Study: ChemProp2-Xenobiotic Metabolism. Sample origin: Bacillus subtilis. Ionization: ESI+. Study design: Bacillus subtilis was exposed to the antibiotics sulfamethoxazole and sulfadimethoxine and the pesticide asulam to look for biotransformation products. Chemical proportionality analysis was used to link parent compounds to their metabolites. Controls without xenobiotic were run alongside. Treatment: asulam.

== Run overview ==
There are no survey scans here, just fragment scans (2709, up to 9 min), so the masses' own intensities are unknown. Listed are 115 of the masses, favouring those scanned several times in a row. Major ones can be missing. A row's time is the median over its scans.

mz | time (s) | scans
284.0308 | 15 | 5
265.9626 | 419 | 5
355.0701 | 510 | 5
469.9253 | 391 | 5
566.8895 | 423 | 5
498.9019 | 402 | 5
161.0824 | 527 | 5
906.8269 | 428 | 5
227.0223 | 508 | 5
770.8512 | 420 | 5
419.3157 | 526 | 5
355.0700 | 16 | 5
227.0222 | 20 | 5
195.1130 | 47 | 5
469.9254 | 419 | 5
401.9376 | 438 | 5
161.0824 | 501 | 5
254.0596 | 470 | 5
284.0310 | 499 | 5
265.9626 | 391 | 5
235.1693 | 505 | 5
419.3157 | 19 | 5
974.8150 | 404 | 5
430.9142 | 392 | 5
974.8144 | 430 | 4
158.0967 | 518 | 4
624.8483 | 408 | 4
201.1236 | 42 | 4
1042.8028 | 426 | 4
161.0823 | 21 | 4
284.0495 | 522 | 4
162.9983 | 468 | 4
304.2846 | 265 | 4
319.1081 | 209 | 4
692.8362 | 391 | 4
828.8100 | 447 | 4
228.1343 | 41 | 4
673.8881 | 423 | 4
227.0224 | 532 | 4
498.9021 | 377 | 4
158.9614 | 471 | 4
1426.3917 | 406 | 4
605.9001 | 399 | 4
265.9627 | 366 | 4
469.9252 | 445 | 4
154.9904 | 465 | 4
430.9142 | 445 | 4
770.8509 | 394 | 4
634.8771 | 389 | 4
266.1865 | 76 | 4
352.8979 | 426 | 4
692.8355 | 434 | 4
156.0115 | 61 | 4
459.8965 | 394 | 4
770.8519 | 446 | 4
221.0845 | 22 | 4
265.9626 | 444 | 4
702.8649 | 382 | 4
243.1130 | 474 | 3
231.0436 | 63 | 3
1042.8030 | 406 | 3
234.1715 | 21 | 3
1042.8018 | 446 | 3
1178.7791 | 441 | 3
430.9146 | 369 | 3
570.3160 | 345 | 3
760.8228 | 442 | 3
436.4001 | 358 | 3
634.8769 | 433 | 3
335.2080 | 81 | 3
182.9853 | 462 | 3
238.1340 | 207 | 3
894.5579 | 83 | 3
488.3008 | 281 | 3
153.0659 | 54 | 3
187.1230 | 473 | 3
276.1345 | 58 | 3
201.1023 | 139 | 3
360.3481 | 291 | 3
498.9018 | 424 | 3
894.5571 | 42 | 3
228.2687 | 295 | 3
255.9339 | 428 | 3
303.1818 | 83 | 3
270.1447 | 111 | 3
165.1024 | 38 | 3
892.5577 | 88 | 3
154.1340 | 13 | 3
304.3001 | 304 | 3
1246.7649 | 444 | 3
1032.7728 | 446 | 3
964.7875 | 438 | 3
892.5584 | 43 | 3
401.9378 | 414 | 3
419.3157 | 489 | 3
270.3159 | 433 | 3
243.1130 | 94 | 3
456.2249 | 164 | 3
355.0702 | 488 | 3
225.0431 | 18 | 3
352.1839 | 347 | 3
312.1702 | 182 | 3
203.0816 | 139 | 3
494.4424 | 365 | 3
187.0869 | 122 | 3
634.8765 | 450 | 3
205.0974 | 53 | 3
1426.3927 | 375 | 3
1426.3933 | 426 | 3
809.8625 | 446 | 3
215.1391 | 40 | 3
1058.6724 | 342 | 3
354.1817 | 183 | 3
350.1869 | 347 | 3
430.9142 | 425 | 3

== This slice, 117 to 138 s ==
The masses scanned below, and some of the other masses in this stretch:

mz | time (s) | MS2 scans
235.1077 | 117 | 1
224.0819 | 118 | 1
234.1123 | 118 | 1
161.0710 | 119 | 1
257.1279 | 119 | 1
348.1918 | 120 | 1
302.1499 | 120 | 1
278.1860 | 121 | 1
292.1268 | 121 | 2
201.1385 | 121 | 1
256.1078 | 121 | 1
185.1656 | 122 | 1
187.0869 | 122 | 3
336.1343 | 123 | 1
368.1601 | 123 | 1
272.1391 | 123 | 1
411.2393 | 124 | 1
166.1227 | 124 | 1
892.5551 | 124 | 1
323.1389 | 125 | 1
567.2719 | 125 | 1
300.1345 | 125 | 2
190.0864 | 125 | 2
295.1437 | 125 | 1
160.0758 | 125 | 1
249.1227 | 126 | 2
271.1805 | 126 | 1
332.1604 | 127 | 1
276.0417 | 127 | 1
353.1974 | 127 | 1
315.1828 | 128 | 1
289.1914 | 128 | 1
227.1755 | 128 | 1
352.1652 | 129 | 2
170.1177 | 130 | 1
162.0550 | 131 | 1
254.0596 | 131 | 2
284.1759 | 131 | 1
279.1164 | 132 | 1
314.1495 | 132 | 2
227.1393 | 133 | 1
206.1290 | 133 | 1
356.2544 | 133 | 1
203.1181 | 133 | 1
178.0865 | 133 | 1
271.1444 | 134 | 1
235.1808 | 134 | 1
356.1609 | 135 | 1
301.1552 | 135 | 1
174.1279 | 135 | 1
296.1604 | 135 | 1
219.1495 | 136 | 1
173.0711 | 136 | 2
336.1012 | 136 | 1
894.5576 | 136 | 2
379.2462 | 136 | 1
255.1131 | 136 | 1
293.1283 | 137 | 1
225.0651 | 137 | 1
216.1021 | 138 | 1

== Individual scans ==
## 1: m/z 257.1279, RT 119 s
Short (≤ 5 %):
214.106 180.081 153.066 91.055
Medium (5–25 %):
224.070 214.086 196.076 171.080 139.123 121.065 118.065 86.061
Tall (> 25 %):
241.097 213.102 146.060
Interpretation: Fragments with one fitting formula: 146.060 C9H8NO+, 139.123 C8H15N2+, 121.065 C8H9O+, 118.065 C8H8N+, 86.061 C4H8NO+. Candidate ion formulas, none certain: C15H17N2O2+, score 0.18.

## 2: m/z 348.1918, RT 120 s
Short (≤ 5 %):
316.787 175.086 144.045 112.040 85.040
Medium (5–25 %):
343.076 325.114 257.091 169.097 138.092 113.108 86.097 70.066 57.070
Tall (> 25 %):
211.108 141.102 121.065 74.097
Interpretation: Best formula C18H25N3O4 as [M+H]+; not identified further.
Fragment ions: 211.108 = C10H15N2O3+ | 169.097 = C8H13N2O2+ | 144.045 = C9H6NO+ | 141.102 = C7H13N2O+ | 138.092 = C8H12NO+ | 121.065 = C8H9O+ | 113.108 = C6H13N2+ | 112.040 = C5H6NO2+ | 86.097 = C5H12N+ | 85.040 = C3H5N2O+ | 74.097 = C4H12N+ | 70.066 = C4H8N+ | 57.070 = C4H9+

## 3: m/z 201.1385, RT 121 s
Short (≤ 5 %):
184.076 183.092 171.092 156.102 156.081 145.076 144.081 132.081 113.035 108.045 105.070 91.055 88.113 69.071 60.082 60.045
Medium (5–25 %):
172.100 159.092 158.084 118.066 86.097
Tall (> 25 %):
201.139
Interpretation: Composition C13H17N2+; not identified further. (p = 0.93).
Fragment ions: 201.139 = precursor | 172.100 = C11H12N2+• | 171.092 = C11H11N2+ (C2H6 lost) | 159.092 = C10H11N2+ (C3H6 lost) | 158.084 = C10H10N2+• | 156.081 = C11H10N+ (C2H7N lost) | 145.076 = C9H9N2+ (C4H8 lost) | 144.081 = C10H10N+ (C3H7N lost) | 132.081 = C9H10N+ (C4H7N lost) | 118.066 = C8H8N+ (C5H9N lost) | 105.070 = C8H9+ (C5H8N2 lost) | 91.055 = C7H7+ | 86.097 = C5H12N+ | 69.071 = C5H9+ | 60.082 = C3H10N+

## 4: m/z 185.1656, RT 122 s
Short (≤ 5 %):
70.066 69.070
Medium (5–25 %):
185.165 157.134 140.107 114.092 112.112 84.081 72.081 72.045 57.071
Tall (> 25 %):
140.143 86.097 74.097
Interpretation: Composition C10H21N2O+; not identified further. (p = 1.00).
Fragment ions: 185.165 = precursor | 157.134 = C8H17N2O+ (C2H4 lost) | 140.143 = C9H18N+ (CH3NO lost) | 140.107 = C8H14NO+ (C2H7N lost) | 114.092 = C6H12NO+ (C4H9N lost) | 112.112 = C7H14N+ (C3H7NO lost) | 86.097 = C5H12N+ (C5H9NO lost) | 84.081 = C5H10N+ | 74.097 = C4H12N+ | 72.081 = C4H10N+ | 72.045 = C3H6NO+ | 70.066 = C4H8N+ | 69.070 = C5H9+ | 57.071 = C4H9+

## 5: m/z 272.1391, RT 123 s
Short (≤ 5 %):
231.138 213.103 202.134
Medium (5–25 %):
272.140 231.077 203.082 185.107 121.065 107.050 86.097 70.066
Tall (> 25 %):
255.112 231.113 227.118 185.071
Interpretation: Tentative composition C15H18N3O2+. (p = 0.69).
Fragment ions: 272.140 = precursor | 255.112 = C15H15N2O2+ (NH3 lost) | 231.113 = C13H15N2O2+ (C2H3N lost) | 227.118 = C14H15N2O+ (CH3NO lost) | 213.103 = C13H13N2O+ (C2H5NO lost) | 203.082 = C11H11N2O2+ (C4H7N lost) | 202.134 = C12H16N3+ (C3H2O2 lost) | 185.107 = C12H13N2+ (C3H5NO2 lost) | 185.071 = C11H9N2O+ (C4H9NO lost) | 121.065 = C8H9O+ | 107.050 = C7H7O+ | 86.097 = C5H12N+ | 70.066 = C4H8N+

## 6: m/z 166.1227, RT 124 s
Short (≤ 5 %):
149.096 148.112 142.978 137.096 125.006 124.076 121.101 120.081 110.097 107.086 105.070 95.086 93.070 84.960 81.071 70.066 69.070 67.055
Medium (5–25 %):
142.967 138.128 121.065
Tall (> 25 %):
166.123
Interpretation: Composition C10H16NO+; not identified further. (p = 0.99).
Fragment ions: 166.123 = precursor | 149.096 = C10H13O+ (NH3 lost) | 148.112 = C10H14N+ (H2O lost) | 138.128 = C9H16N+ (CO lost) | 137.096 = C9H13O+ (CH3N lost) | 124.076 = C7H10NO+ (C3H6 lost) | 121.101 = C9H13+ (CH3NO lost) | 121.065 = C8H9O+ (C2H7N lost) | 120.081 = C8H10N+ (C2H6O lost) | 110.097 = C7H12N+ (C3H4O lost) | 107.086 = C8H11+ (C2H5NO lost) | 105.070 = C8H9+ (C2H7NO lost) | 95.086 = C7H11+ (C3H5NO lost) | 93.070 = C7H9+ (C3H7NO lost) | 81.071 = C6H9+ (C4H7NO lost) | 70.066 = C4H8N+ (C6H8O lost) | 69.070 = C5H9+ (C5H7NO lost) | 67.055 = C5H7+ (C5H9NO lost)

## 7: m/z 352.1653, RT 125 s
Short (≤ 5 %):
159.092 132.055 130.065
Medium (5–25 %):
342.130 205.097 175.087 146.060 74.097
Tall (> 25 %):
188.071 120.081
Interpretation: Level 2: H-phe-trp-oh | C20H21N3O3 | [M+H]+ | c1ccccc1CC(N)C(=O)NC(Cc1c[nH]c2ccccc12)C(=O)O.
Fragment ions: 205.097 = C11H13N2O2+ (*NC(Cc1c[nH]c2ccccc12)C(=O)O) | 188.071 = C11H10NO2+ (*C(Cc1c[nH]c2ccccc12)C(=O)O) | 175.087 = C10H11N2O+ | 159.092 = C10H11N2+ tryptophan immonium | 146.060 = C9H8NO+ | 130.065 = C9H8N+ indolylmethyl (quinolinium) | 120.081 = C8H10N+ phenylalanine immonium

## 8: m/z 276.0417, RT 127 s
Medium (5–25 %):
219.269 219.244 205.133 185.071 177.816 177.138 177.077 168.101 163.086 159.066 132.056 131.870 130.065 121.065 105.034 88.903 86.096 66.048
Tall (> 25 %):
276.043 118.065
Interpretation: Likely formula C10H11N3O3S ([M+Na]+, ion C10H11N3NaO3S+). (p = 0.93). Likely class: Benzene and substituted derivatives. Another ion of the same compound would help confirm this.
Fragment ions: 276.043 = precursor | 163.086 = C9H11N2O+ | 159.066 = C8H10NNaO+• | 132.056 = C7H6N3+ | 130.065 = C9H8N+ | 121.065 = C8H9O+ | 118.065 = C8H8N+ | 105.034 = C7H5O+

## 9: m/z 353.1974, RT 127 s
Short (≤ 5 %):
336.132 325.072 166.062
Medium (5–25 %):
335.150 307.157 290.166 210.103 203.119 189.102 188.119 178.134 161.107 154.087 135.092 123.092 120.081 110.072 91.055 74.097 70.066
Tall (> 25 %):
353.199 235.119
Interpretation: Tentative composition C20H25N4O2+. (p = 0.62).
Fragment ions: 353.199 = precursor | 307.157 = C18H19N4O+ (C2H6O lost) | 290.166 = C19H20N3+ (CH5NO2 lost) | 235.119 = C11H15N4O2+ | 210.103 = C13H12N3+ | 203.119 = C12H15N2O+ | 189.102 = C11H13N2O+ | 188.119 = C11H14N3+ | 178.134 = C10H16N3+ | 166.062 = C7H8N3O2+ | 161.107 = C10H13N2+ | 154.087 = C8H12NO2+ | 135.092 = C8H11N2+ | 123.092 = C7H11N2+ | 120.081 = C8H10N+ | 110.072 = C5H8N3+ | 91.055 = C7H7+ | 74.097 = C4H12N+ | 70.066 = C4H8N+

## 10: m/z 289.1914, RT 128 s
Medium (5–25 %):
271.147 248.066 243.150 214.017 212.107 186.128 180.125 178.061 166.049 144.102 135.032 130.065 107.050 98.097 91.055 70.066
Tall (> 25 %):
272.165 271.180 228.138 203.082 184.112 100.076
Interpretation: Composition C17H25N2O2+; not identified further. (p = 0.99).
Fragment ions: 272.165 = C17H22NO2+ (NH3 lost) | 243.150 = C15H19N2O+ (C2H6O lost) | 228.138 = C15H18NO+ (C2H7NO lost) | 212.107 = C14H14NO+ | 203.082 = C11H11N2O2+ (C6H14 lost) | 186.128 = C13H16N+ | 184.112 = C13H14N+ | 180.125 = C10H16N2O+• | 144.102 = C7H14NO2+ | 135.032 = C7H5NO2+• | 130.065 = C9H8N+ | 107.050 = C7H7O+ | 100.076 = C5H10NO+ | 98.097 = C6H12N+ | 91.055 = C7H7+ | 70.066 = C4H8N+

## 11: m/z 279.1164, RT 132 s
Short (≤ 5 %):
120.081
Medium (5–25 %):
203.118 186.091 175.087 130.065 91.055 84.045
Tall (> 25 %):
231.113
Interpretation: Likely formula C14H18N2O2S ([M+H]+, ion C14H19N2O2S+). (p = 1.00).
Structure candidates for C14H18N2O2S [M+H]+, most likely first: 21% 3-benzyl-6-(2-methylsulfanylethyl)piperazine-2,5-dione, CSCCC1NC(=O)C(Cc2ccccc2)NC1=O (in silico) | 79% not listed
Fragment ions: 231.113 = C13H15N2O2+ (CH4S lost) | 203.118 = C12H15N2O+ (C2H4OS lost) | 186.091 = C12H12NO+ (C2H7NOS lost) | 175.087 = C10H11N2O+ | 130.065 = C9H8N+ | 120.081 = C8H10N+ | 91.055 = C7H7+ | 84.045 = C4H6NO+

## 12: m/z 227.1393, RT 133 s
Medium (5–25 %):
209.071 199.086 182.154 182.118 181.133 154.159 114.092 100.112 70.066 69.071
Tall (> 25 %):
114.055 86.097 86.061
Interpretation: Likely formula C11H18N2O3 ([M+H]+, ion C11H19N2O3+). (p = 0.82). Likely class: Carboxylic acids and derivatives.
Structure candidates for C11H18N2O3 [M+H]+, most likely first: 15% cyclo(L-Leu-L-4-Hyp), CC(C)CC1NC(=O)C2CC(O)CN2C1=O | 11% CC(C)CC1NC(=O)C2C(O)CCN2C1=O | 6% CCC(C)C1NC(=O)C2CC(O)CN2C1=O | 4% CCC(C)C1NC(=O)C2C(O)CCN2C1=O | 3% CC(C)CC1N=C(O)C2CCC(O)N2C1=O | 61% not listed
Fragment ions: 182.118 = C10H16NO2+ (CH3NO lost) | 181.133 = C10H17N2O+ (CH2O2 lost) | 114.092 = C6H12NO+ | 114.055 = C5H8NO2+ | 100.112 = C6H14N+ | 86.097 = C5H12N+ | 86.061 = C4H8NO+ | 70.066 = C4H8N+ | 69.071 = C5H9+

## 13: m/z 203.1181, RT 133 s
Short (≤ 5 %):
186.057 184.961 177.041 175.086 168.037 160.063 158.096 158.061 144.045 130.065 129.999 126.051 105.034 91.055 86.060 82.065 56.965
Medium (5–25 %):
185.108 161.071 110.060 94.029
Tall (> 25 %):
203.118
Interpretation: Composition C12H15N2O+; not identified further. (p = 0.99).
Fragment ions: 203.118 = precursor | 185.108 = C12H13N2+ (H2O lost) | 175.086 = C10H11N2O+ (C2H4 lost) | 161.071 = C9H9N2O+ (C3H6 lost) | 158.096 = C11H12N+ (CH3NO lost) | 158.061 = C10H8NO+ (C2H7N lost) | 144.045 = C9H6NO+ (C3H9N lost) | 130.065 = C9H8N+ (C3H7NO lost) | 110.060 = C6H8NO+ (C6H7N lost) | 105.034 = C7H5O+ (C5H10N2 lost) | 94.029 = C5H4NO+ | 91.055 = C7H7+ | 86.060 = C4H8NO+ | 82.065 = C5H8N+

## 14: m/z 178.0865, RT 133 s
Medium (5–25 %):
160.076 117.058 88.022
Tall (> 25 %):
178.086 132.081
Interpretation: Likely formula C10H11NO2 ([M+H]+, ion C10H12NO2+). (p = 0.82).
Fragment ions: 178.086 = precursor | 160.076 = C10H10NO+ (H2O lost) | 132.081 = C9H10N+ (CH2O2 lost) | 117.058 = C8H7N+•

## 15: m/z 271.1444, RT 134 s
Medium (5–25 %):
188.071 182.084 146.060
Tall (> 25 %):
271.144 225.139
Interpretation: Composition C16H19N2O2+; not identified further. (p = 0.99).
Fragment ions: 271.144 = precursor | 225.139 = C15H17N2+ (CH2O2 lost) | 188.071 = C11H10NO2+ (C5H9N lost) | 182.084 = C12H10N2+• | 146.060 = C9H8NO+

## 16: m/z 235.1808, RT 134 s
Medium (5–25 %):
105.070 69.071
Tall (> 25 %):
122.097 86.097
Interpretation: Likely formula C14H22N2O ([M+H]+, ion C14H23N2O+). (p = 0.99).
Fragment ions: 122.097 = C8H12N+ | 105.070 = C8H9+ | 86.097 = C5H12N+ | 69.071 = C5H9+

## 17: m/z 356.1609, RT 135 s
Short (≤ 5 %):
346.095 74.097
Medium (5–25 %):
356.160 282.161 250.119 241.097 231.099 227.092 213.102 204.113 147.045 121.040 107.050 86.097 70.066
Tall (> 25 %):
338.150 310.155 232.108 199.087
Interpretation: Likely formula C19H21N3O4 ([M+H]+, ion C19H22N3O4+). (p = 0.81).
Fragment ions: 356.160 = precursor | 338.150 = C19H20N3O3+ (H2O lost) | 310.155 = C18H20N3O2+ (CH2O2 lost) | 282.161 = C17H20N3O+ (C2H2O3 lost) | 250.119 = C12H16N3O3+ | 241.097 = C14H13N2O2+ | 232.108 = C12H14N3O2+ | 204.113 = C11H14N3O+ | 199.087 = C12H11N2O+ | 147.045 = C9H7O2+ | 121.040 = C6H5N2O+ | 107.050 = C7H7O+ | 86.097 = C5H12N+ | 74.097 = C4H12N+ | 70.066 = C4H8N+

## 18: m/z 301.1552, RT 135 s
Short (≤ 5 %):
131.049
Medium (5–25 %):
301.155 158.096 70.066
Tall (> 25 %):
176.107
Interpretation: Likely formula C17H20N2O3 ([M+H]+, ion C17H21N2O3+). (p = 0.74).
Fragment ions: 301.155 = precursor | 176.107 = C11H14NO+ | 158.096 = C11H12N+ | 131.049 = C9H7O+ | 70.066 = C4H8N+

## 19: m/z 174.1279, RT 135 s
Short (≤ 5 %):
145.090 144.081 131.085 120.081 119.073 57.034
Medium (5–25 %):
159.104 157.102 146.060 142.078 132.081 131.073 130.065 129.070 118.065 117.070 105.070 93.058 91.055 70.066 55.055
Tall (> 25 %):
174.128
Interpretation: Composition C12H16N+; not identified further. (p = 1.00).
Fragment ions: 174.128 = precursor | 159.104 = C11H13N+• | 157.102 = C12H13+ (NH3 lost) | 145.090 = C10H11N+• | 144.081 = C10H10N+ (C2H6 lost) | 142.078 = C11H10+• | 132.081 = C9H10N+ (C3H6 lost) | 131.085 = C10H11+ (C2H5N lost) | 131.073 = C9H9N+• | 130.065 = C9H8N+ (C3H8 lost) | 129.070 = C10H9+ (C2H7N lost) | 120.081 = C8H10N+ (C4H6 lost) | 118.065 = C8H8N+ (C4H8 lost) | 117.070 = C9H9+ (C3H7N lost) | 105.070 = C8H9+ (C4H7N lost) | 93.058 = C6H7N+• | 91.055 = C7H7+ (C5H9N lost) | 70.066 = C4H8N+ | 55.055 = C4H7+

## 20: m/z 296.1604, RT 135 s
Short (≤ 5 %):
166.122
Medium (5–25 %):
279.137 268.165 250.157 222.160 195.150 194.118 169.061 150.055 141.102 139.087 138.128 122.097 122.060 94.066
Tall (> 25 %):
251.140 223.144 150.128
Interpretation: Tentative composition C14H22N3O4+. (p = 0.74).
Fragment ions: 251.140 = C13H19N2O3+ (CH3NO lost) | 223.144 = C12H19N2O2+ (C2H3NO2 lost) | 222.160 = C12H20N3O+ (C2H2O3 lost) | 195.150 = C11H19N2O+ | 194.118 = C11H16NO2+ | 169.061 = C7H9N2O3+ | 166.122 = C10H16NO+ | 150.128 = C10H16N+ | 150.055 = C8H8NO2+ | 141.102 = C7H13N2O+ | 139.087 = C7H11N2O+ | 138.128 = C9H16N+ | 122.097 = C8H12N+ | 122.060 = C7H8NO+ | 94.066 = C6H8N+

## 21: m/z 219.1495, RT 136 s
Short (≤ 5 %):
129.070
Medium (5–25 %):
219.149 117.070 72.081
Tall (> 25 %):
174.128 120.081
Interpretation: Composition C13H19N2O+; not identified further. (p = 1.00). Likely class: Carboxylic acids and derivatives.
Fragment ions: 219.149 = precursor | 174.128 = C12H16N+ (CH3NO lost) | 129.070 = C10H9+ (C3H10N2O lost) | 120.081 = C8H10N+ (C5H9NO lost) | 117.070 = C9H9+ | 72.081 = C4H10N+

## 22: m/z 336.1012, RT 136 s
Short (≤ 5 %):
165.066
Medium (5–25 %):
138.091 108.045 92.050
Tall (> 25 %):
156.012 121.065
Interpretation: Likely formula C15H17N3O4S ([M+H]+, ion C15H18N3O4S+). (p = 0.98).
Fragment ions: 165.066 = C8H9N2O2+ | 156.012 = C6H6NO2S+ | 138.091 = C8H12NO+ | 121.065 = C8H9O+ | 108.045 = C6H6NO+ | 92.050 = C6H6N+

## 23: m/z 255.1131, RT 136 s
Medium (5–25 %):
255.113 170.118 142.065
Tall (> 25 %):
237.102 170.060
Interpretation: Likely formula C15H14N2O2 ([M+H]+, ion C15H15N2O2+). (p = 0.86).
Fragment ions: 255.113 = precursor | 237.102 = C15H13N2O+ (H2O lost) | 170.060 = C11H8NO+ (C4H7NO lost) | 142.065 = C10H8N+

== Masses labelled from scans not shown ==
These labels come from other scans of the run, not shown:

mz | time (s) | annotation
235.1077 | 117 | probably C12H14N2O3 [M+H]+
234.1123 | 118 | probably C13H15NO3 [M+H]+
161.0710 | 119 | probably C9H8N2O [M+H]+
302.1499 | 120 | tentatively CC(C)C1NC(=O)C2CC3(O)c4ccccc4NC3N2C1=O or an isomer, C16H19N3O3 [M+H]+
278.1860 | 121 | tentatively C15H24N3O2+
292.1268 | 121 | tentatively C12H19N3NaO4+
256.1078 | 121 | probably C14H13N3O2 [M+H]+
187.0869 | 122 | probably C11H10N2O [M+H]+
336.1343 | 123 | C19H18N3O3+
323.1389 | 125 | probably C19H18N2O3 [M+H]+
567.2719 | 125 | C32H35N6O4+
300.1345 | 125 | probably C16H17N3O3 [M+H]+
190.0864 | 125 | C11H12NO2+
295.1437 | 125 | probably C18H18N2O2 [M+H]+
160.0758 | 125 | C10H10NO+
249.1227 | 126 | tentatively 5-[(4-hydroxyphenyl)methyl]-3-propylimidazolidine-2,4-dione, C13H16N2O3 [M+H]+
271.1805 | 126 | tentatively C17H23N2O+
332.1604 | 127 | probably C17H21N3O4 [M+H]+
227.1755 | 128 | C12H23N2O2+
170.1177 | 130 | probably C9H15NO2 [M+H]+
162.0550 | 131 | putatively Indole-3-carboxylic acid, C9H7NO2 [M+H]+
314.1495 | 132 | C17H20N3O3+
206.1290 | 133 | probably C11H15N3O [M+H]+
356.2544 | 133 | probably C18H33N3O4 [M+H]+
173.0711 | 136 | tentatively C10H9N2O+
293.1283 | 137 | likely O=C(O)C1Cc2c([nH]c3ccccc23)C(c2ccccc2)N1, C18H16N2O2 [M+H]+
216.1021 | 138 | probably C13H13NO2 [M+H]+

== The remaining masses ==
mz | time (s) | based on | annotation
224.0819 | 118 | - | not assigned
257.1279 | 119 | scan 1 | not assigned
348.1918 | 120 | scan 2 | probably C18H25N3O4 [M+H]+
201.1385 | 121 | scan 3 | C13H17N2+
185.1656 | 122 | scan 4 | C10H21N2O+
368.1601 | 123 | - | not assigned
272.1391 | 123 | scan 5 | tentatively C15H18N3O2+
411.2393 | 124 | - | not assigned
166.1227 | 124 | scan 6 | C10H16NO+
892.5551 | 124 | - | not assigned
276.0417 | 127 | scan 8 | probably C10H11N3O3S [M+Na]+
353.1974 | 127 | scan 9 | tentatively C20H25N4O2+
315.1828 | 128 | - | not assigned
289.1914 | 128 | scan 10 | C17H25N2O2+
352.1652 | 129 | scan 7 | putatively H-phe-trp-oh, C20H21N3O3 [M+H]+
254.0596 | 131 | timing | probably [M+H]+ of the molecule that gives 276.0417 (C10H11N3O3S)
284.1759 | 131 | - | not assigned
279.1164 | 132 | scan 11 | probably C14H18N2O2S [M+H]+
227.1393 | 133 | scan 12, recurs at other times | probably C11H18N2O3 [M+H]+ (perhaps background, or a peak's tail)
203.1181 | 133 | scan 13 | C12H15N2O+
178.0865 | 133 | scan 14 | probably C10H11NO2 [M+H]+
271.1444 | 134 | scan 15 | C16H19N2O2+
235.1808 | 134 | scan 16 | probably C14H22N2O [M+H]+
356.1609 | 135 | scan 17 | probably C19H21N3O4 [M+H]+
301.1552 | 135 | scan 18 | probably C17H20N2O3 [M+H]+
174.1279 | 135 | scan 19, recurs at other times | C12H16N+ (perhaps background, or a peak's tail)
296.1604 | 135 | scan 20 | tentatively C14H22N3O4+
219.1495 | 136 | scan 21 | C13H19N2O+
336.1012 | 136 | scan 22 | probably C15H17N3O4S [M+H]+
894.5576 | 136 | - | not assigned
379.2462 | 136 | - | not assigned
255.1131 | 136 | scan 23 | probably C15H14N2O2 [M+H]+
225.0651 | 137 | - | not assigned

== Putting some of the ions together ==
- At 127 s, 2 masses probably come from one molecule, C10H11N3O3S: 276.0417 [M+Na]+ and 254.0596 [M+H]+.